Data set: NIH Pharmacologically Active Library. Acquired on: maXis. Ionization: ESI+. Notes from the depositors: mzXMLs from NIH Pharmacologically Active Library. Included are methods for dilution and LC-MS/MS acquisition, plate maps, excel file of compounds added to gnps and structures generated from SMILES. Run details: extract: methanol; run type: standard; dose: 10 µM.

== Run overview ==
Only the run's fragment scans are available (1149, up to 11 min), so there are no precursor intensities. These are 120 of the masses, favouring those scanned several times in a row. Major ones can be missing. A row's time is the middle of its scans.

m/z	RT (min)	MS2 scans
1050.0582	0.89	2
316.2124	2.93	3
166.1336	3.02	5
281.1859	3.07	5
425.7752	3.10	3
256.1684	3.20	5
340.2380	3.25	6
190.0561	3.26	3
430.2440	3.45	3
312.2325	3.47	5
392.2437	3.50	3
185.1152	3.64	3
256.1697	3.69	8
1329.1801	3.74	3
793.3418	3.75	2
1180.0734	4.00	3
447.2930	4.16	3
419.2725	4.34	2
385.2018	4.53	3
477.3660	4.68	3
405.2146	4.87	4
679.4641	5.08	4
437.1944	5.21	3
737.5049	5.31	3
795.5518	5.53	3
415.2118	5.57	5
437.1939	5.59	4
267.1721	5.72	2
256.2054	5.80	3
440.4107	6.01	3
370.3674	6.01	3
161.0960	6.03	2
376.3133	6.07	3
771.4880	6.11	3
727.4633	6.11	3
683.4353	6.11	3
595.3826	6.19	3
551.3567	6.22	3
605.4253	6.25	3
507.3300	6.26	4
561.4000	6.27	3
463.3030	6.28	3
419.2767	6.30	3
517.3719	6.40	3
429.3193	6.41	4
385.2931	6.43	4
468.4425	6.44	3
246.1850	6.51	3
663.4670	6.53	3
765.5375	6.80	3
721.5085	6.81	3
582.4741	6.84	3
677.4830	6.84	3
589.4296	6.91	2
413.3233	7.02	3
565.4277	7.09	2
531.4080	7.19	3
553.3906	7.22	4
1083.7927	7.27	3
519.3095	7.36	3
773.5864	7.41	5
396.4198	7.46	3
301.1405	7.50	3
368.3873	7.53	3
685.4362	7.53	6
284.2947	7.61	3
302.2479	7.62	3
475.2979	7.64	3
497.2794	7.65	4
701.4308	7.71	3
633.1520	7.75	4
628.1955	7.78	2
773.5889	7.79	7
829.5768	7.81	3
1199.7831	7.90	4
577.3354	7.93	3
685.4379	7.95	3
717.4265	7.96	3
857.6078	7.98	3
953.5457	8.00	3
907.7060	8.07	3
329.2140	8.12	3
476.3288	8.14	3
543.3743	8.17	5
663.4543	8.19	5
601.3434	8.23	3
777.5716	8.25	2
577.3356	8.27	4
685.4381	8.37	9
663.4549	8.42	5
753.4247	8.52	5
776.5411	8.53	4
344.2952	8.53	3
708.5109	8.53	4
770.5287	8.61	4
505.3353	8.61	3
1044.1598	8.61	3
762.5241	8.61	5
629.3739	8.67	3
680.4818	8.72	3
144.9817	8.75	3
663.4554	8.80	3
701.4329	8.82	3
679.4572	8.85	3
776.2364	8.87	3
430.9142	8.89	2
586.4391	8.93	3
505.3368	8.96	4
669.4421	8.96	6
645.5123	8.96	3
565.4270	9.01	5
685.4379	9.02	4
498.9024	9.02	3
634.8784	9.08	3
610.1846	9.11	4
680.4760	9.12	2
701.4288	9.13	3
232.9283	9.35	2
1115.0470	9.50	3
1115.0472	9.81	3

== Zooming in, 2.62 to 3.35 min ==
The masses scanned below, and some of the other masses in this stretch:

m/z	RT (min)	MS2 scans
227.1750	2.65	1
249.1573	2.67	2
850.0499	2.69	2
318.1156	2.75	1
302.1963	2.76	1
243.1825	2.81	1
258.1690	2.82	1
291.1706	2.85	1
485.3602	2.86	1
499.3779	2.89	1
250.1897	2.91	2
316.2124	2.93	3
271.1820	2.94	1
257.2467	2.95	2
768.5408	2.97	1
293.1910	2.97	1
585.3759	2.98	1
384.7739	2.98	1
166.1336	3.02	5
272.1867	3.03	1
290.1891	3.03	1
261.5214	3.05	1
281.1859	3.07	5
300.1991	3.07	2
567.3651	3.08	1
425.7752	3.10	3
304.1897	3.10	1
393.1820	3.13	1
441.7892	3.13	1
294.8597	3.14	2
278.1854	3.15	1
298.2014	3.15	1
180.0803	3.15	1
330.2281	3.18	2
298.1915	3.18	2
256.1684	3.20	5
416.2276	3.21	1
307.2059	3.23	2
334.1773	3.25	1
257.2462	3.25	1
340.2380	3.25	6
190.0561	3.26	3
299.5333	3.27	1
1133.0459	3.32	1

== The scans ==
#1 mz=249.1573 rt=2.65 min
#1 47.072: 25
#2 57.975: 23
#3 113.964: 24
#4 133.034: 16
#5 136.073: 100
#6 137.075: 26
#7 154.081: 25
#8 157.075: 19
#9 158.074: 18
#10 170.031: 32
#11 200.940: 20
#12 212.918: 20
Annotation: The ion is C12H22N2NaO2+. This scan alone may not settle the call. Some main peaks are unassigned, so the spectrum may be mixed.

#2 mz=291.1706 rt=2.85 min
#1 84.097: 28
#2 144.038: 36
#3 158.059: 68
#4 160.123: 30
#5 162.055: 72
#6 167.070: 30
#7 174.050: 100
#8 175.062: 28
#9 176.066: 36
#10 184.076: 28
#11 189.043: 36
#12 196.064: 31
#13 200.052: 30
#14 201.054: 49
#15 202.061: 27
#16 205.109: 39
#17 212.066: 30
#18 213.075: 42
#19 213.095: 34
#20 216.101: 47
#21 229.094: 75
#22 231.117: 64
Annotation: Best ion formula, uncertain: C16H23N2O3+. Some main peaks are unassigned, so the spectrum may be mixed.

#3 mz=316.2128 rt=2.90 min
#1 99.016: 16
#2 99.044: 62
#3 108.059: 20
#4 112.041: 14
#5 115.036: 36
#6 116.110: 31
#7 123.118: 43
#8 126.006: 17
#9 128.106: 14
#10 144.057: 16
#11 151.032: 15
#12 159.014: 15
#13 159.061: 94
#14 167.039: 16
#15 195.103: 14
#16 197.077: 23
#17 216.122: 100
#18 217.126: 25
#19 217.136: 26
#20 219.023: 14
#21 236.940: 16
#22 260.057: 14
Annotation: Ion C16H30NO5+, likely [M+H]+ of C16H29NO5; structure open. Some main peaks are unassigned, so the spectrum may be mixed.

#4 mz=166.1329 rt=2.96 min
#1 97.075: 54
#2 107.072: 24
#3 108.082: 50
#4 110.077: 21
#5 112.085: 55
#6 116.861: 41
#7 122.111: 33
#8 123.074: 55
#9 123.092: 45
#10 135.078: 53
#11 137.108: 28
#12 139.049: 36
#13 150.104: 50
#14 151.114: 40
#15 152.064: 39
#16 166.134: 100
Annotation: The ion is C9H16N3+. This scan alone may not settle the call.

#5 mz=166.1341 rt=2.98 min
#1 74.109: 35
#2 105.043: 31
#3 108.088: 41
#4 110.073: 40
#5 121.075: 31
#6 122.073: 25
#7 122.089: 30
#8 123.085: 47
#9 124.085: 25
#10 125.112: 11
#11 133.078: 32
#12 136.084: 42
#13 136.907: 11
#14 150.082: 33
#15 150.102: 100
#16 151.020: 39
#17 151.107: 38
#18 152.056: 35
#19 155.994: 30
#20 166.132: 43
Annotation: Best ion formula, uncertain: C9H16N3+. Some main peaks are unassigned, so the spectrum may be mixed.

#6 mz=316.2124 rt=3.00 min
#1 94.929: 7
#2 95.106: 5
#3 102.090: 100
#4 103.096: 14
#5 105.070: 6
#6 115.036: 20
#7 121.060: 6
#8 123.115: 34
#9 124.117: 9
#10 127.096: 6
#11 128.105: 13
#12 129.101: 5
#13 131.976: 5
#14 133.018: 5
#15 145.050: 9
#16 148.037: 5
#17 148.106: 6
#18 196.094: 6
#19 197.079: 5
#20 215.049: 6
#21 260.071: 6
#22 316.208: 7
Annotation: Best ion formula, uncertain: C16H30NO5+. This scan alone may not settle the call.
Chance of each structure:
0.10 COC(=O)CCC(=O)OCCN1C(C)(C)CC(O)CC1(C)C as [M+H]+
0.05 CCC=CC[N+](C)(CCOC)CCOC(=O)CCC(=O)OC as [M]+
0.03 COC(=O)CCC(=O)OCCN1C(C)(C)CCC(O)C1(C)C as [M+H]+
0.82 something else
Annotated peaks:
m/z 102.090 C5H12NO+
m/z 105.070 C8H9+
m/z 123.115 C9H15+
m/z 128.105 C7H14NO+
m/z 145.050 C6H9O4+
m/z 316.208 precursor

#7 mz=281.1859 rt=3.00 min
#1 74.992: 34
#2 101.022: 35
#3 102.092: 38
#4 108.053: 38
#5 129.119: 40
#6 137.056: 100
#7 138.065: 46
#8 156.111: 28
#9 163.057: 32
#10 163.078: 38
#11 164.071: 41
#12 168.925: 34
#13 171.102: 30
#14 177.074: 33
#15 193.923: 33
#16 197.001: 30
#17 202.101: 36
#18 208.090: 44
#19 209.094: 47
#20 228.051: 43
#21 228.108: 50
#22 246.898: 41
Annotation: The ion is C15H25N2O3+. This scan alone may not settle the call. Some main peaks are unassigned, so the spectrum may be mixed.

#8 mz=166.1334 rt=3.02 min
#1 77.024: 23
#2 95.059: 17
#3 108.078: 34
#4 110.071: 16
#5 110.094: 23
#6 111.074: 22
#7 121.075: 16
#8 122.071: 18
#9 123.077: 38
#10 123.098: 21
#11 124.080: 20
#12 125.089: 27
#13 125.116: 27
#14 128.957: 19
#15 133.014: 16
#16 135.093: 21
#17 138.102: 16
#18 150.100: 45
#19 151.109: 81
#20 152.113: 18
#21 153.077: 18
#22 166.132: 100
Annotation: Tentatively tetrydamine, CNc1c2c(nn1C)CCCC2 (C9H15N3, [M+H]+). Some main peaks are unassigned, so the spectrum may be mixed.

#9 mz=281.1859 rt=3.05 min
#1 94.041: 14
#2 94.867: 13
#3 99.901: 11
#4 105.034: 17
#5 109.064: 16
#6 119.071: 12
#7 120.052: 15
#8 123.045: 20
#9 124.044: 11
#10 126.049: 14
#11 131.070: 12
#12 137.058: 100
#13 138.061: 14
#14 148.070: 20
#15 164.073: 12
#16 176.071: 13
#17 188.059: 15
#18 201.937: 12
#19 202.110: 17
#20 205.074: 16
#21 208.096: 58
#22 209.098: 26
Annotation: Tentatively Mefexamide, CCN(CC)CCNC(=O)COc1ccc(OC)cc1 (C15H24N2O3, [M+H]+). Class: Phenol ethers.
Chance of each structure for C15H24N2O3 [M+H]+:
0.61 Mefexamide, CCN(CC)CCNC(=O)COc1ccc(OC)cc1
0.39 something else
Annotated peaks:
m/z 105.034 C7H5O+
m/z 109.064 C7H9O+
m/z 119.071 C5H11O3+
m/z 123.045 C7H7O2+
m/z 131.070 C6H11O3+
m/z 137.058 C8H9O2+
m/z 208.096 C11H14NO3+

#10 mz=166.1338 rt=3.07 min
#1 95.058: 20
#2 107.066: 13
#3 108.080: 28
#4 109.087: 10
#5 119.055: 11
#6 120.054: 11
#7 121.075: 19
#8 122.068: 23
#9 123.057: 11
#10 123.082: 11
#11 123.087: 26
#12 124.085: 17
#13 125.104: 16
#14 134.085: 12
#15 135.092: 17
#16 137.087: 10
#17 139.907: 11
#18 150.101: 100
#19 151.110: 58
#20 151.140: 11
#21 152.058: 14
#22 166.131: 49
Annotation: Tentatively tetrydamine, CNc1c2c(nn1C)CCCC2 (C9H15N3, [M+H]+).
Chance of each structure for C9H15N3 [M+H]+:
0.61 tetrydamine, CNc1c2c(nn1C)CCCC2
0.05 Triampyzine, Cc1nc(C)c(N(C)C)nc1C
0.34 something else
Annotated peaks:
m/z 108.080 C7H10N+
m/z 121.075 C7H9N2+
m/z 124.085 C6H10N3+
m/z 135.092 C8H11N2+
m/z 150.101 C8H12N3+
m/z 166.131 precursor

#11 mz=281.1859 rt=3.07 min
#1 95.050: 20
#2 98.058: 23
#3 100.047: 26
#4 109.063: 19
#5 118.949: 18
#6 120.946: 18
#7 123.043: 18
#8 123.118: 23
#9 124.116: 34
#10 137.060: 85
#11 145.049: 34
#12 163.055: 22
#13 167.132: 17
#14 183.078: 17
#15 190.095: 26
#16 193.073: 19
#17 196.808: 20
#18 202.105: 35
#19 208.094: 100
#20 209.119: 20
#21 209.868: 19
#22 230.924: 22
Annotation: Best ion formula, uncertain: C15H25N2O3+. Some main peaks are unassigned, so the spectrum may be mixed.

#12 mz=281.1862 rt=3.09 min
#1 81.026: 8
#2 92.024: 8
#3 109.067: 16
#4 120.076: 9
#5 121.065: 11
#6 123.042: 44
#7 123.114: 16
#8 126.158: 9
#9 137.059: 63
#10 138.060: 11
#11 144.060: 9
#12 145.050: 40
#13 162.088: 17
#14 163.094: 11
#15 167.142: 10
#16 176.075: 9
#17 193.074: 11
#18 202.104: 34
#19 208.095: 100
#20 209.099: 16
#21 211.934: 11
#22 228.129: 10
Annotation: Tentatively Mefexamide, CCN(CC)CCNC(=O)COc1ccc(OC)cc1 (C15H24N2O3, [M+H]+). Class: Phenol ethers.
Chance of each structure for C15H24N2O3 [M+H]+:
0.61 Mefexamide, CCN(CC)CCNC(=O)COc1ccc(OC)cc1
0.39 something else
Annotated peaks:
m/z 121.065 C8H9O+
m/z 123.042 C7H7O2+
m/z 137.059 C8H9O2+
m/z 167.142 C11H19O+
m/z 208.095 C11H14NO3+

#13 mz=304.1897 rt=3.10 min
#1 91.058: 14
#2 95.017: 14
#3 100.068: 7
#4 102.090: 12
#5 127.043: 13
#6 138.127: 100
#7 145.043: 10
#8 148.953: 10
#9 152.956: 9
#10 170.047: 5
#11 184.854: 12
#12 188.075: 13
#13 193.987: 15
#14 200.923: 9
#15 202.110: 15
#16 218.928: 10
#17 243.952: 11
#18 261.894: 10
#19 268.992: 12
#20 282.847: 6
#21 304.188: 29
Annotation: Best ion formula, uncertain: C18H26NO3+. This scan alone may not settle the call.
Annotated peaks:
m/z 102.090 C5H12NO+
m/z 138.127 C9H16N+
m/z 304.188 precursor

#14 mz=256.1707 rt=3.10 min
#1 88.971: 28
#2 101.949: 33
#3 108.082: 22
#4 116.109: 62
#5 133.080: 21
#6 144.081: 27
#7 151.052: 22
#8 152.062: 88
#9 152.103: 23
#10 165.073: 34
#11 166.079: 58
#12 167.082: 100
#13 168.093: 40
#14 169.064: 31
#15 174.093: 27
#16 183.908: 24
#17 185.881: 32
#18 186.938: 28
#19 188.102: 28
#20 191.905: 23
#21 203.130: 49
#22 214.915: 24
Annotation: The ion is C17H22NO+. Some main peaks are unassigned, so the spectrum may be mixed.

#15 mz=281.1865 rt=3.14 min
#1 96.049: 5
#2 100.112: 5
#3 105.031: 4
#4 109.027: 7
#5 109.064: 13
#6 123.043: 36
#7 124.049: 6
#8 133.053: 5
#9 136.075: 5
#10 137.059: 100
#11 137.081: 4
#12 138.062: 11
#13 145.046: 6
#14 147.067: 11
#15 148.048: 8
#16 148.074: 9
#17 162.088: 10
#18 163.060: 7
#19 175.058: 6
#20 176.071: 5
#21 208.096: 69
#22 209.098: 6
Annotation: Mefexamide, CCN(CC)CCNC(=O)COc1ccc(OC)cc1 or a close isomer (C15H24N2O3, [M+H]+).
Chance of each structure for C15H24N2O3 [M+H]+:
0.17 Mefexamide, CCN(CC)CCNC(=O)COc1ccc(OC)cc1
0.83 something else
Annotated peaks:
m/z 100.112 C6H14N+
m/z 109.027 C6H5O2+
m/z 109.064 C7H9O+
m/z 123.043 C7H7O2+
m/z 136.075 C8H10NO+
m/z 137.059 C8H9O2+
m/z 148.074 C9H10NO+
m/z 208.096 C11H14NO3+

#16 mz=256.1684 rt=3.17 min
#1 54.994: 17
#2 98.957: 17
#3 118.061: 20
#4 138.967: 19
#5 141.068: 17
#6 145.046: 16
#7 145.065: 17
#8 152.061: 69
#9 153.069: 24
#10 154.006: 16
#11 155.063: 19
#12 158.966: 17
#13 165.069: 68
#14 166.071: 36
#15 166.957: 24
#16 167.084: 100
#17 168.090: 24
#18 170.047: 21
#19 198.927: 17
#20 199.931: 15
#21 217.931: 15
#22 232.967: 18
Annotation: The ion is C17H22NO+. Some main peaks are unassigned, so the spectrum may be mixed.

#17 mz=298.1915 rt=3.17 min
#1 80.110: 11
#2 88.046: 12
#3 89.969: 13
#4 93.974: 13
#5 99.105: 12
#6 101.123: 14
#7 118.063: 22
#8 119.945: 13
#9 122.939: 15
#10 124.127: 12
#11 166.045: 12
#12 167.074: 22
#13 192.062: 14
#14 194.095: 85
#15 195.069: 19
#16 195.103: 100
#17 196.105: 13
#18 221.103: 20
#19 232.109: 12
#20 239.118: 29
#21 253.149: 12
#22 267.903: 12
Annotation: Likely mono-isopropyl-disopyramide, CC(C)NCCC(C(N)=O)(c1ccccc1)c1ccccn1 (C18H23N3O, [M+H]+).

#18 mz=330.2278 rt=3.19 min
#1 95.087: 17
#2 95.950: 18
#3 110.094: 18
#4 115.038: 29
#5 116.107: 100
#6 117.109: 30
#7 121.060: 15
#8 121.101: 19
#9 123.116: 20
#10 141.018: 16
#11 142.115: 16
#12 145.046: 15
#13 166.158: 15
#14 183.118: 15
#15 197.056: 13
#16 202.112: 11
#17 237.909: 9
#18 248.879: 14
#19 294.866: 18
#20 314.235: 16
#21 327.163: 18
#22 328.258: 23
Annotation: Ion C17H32NO5+, likely [M+H]+ of C17H31NO5; structure open. This scan alone may not settle the call.
Annotated peaks:
m/z 95.087 C7H11+
m/z 115.038 C5H7O3+
m/z 116.107 C6H14NO+
m/z 121.101 C9H13+
m/z 123.116 C9H15+
m/z 141.018 C6H5O4+
m/z 166.158 C11H20N+
m/z 183.118 C14H15+

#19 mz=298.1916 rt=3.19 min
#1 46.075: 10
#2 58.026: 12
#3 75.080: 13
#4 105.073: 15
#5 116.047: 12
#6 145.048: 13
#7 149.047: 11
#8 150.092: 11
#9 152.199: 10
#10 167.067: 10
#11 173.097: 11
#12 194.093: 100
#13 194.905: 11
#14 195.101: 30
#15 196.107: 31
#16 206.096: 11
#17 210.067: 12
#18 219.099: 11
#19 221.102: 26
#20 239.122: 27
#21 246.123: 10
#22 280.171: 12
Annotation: Best ion formula, uncertain: C18H24N3O+. Some main peaks are unassigned, so the spectrum may be mixed.

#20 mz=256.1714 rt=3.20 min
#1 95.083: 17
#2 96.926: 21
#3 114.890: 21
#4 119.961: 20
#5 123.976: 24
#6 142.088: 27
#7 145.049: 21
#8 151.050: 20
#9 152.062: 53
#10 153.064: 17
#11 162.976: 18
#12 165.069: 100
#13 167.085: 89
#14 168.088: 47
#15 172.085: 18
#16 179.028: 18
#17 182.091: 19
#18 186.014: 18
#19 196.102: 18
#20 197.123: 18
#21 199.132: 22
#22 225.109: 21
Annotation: Best ion formula, uncertain: C17H22NO+. Some main peaks are unassigned, so the spectrum may be mixed.

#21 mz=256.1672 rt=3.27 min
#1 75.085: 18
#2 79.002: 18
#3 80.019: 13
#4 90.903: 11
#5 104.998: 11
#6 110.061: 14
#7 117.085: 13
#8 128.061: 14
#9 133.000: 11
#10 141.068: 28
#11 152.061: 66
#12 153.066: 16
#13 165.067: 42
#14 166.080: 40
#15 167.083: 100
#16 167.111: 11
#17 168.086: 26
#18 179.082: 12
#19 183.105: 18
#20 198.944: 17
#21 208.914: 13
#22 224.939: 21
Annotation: Best ion formula, uncertain: C17H22NO+. Some main peaks are unassigned, so the spectrum may be mixed.

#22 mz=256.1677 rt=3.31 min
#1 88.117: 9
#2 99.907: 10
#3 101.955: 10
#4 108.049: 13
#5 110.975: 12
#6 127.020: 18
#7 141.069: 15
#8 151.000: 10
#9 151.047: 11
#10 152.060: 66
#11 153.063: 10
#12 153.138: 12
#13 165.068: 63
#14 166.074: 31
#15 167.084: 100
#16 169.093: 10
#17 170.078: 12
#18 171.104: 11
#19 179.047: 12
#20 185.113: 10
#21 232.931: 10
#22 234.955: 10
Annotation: Best ion formula, uncertain: C17H22NO+. This scan alone may not settle the call. Some main peaks are unassigned, so the spectrum may be mixed.

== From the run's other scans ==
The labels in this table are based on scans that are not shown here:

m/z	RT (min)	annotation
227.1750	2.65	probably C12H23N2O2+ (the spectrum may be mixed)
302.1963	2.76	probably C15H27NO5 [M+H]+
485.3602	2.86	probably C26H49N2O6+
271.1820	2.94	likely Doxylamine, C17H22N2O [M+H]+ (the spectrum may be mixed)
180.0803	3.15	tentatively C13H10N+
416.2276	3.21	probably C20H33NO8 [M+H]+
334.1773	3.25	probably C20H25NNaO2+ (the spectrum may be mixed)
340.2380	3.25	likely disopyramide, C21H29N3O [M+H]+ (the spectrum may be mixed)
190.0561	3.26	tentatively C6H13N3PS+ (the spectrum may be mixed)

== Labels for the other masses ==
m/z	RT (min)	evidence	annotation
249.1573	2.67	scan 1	probably C12H22N2NaO2+ (the spectrum may be mixed)
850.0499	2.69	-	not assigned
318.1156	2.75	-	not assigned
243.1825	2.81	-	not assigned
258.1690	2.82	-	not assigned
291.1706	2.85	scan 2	tentatively C16H23N2O3+ (the spectrum may be mixed)
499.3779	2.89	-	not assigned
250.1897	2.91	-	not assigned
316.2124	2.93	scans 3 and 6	probably C16H29NO5 [M+H]+ (the spectrum may be mixed)
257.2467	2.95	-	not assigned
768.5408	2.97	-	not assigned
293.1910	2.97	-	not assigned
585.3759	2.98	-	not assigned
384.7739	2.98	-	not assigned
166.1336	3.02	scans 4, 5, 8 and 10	tentatively tetrydamine, C9H15N3 [M+H]+ (the spectrum may be mixed)
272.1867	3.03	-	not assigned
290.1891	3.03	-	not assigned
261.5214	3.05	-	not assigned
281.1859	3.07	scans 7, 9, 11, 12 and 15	Mefexamide or an isomer, C15H24N2O3 [M+H]+
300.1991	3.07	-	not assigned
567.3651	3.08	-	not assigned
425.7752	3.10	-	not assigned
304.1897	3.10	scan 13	tentatively C18H26NO3+
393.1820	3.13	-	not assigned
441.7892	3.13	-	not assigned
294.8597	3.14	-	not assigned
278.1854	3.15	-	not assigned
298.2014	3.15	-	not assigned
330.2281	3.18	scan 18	probably C17H31NO5 [M+H]+
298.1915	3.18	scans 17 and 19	likely mono-isopropyl-disopyramide, C18H23N3O [M+H]+
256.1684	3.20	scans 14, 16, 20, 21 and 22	probably C17H22NO+ (the spectrum may be mixed)
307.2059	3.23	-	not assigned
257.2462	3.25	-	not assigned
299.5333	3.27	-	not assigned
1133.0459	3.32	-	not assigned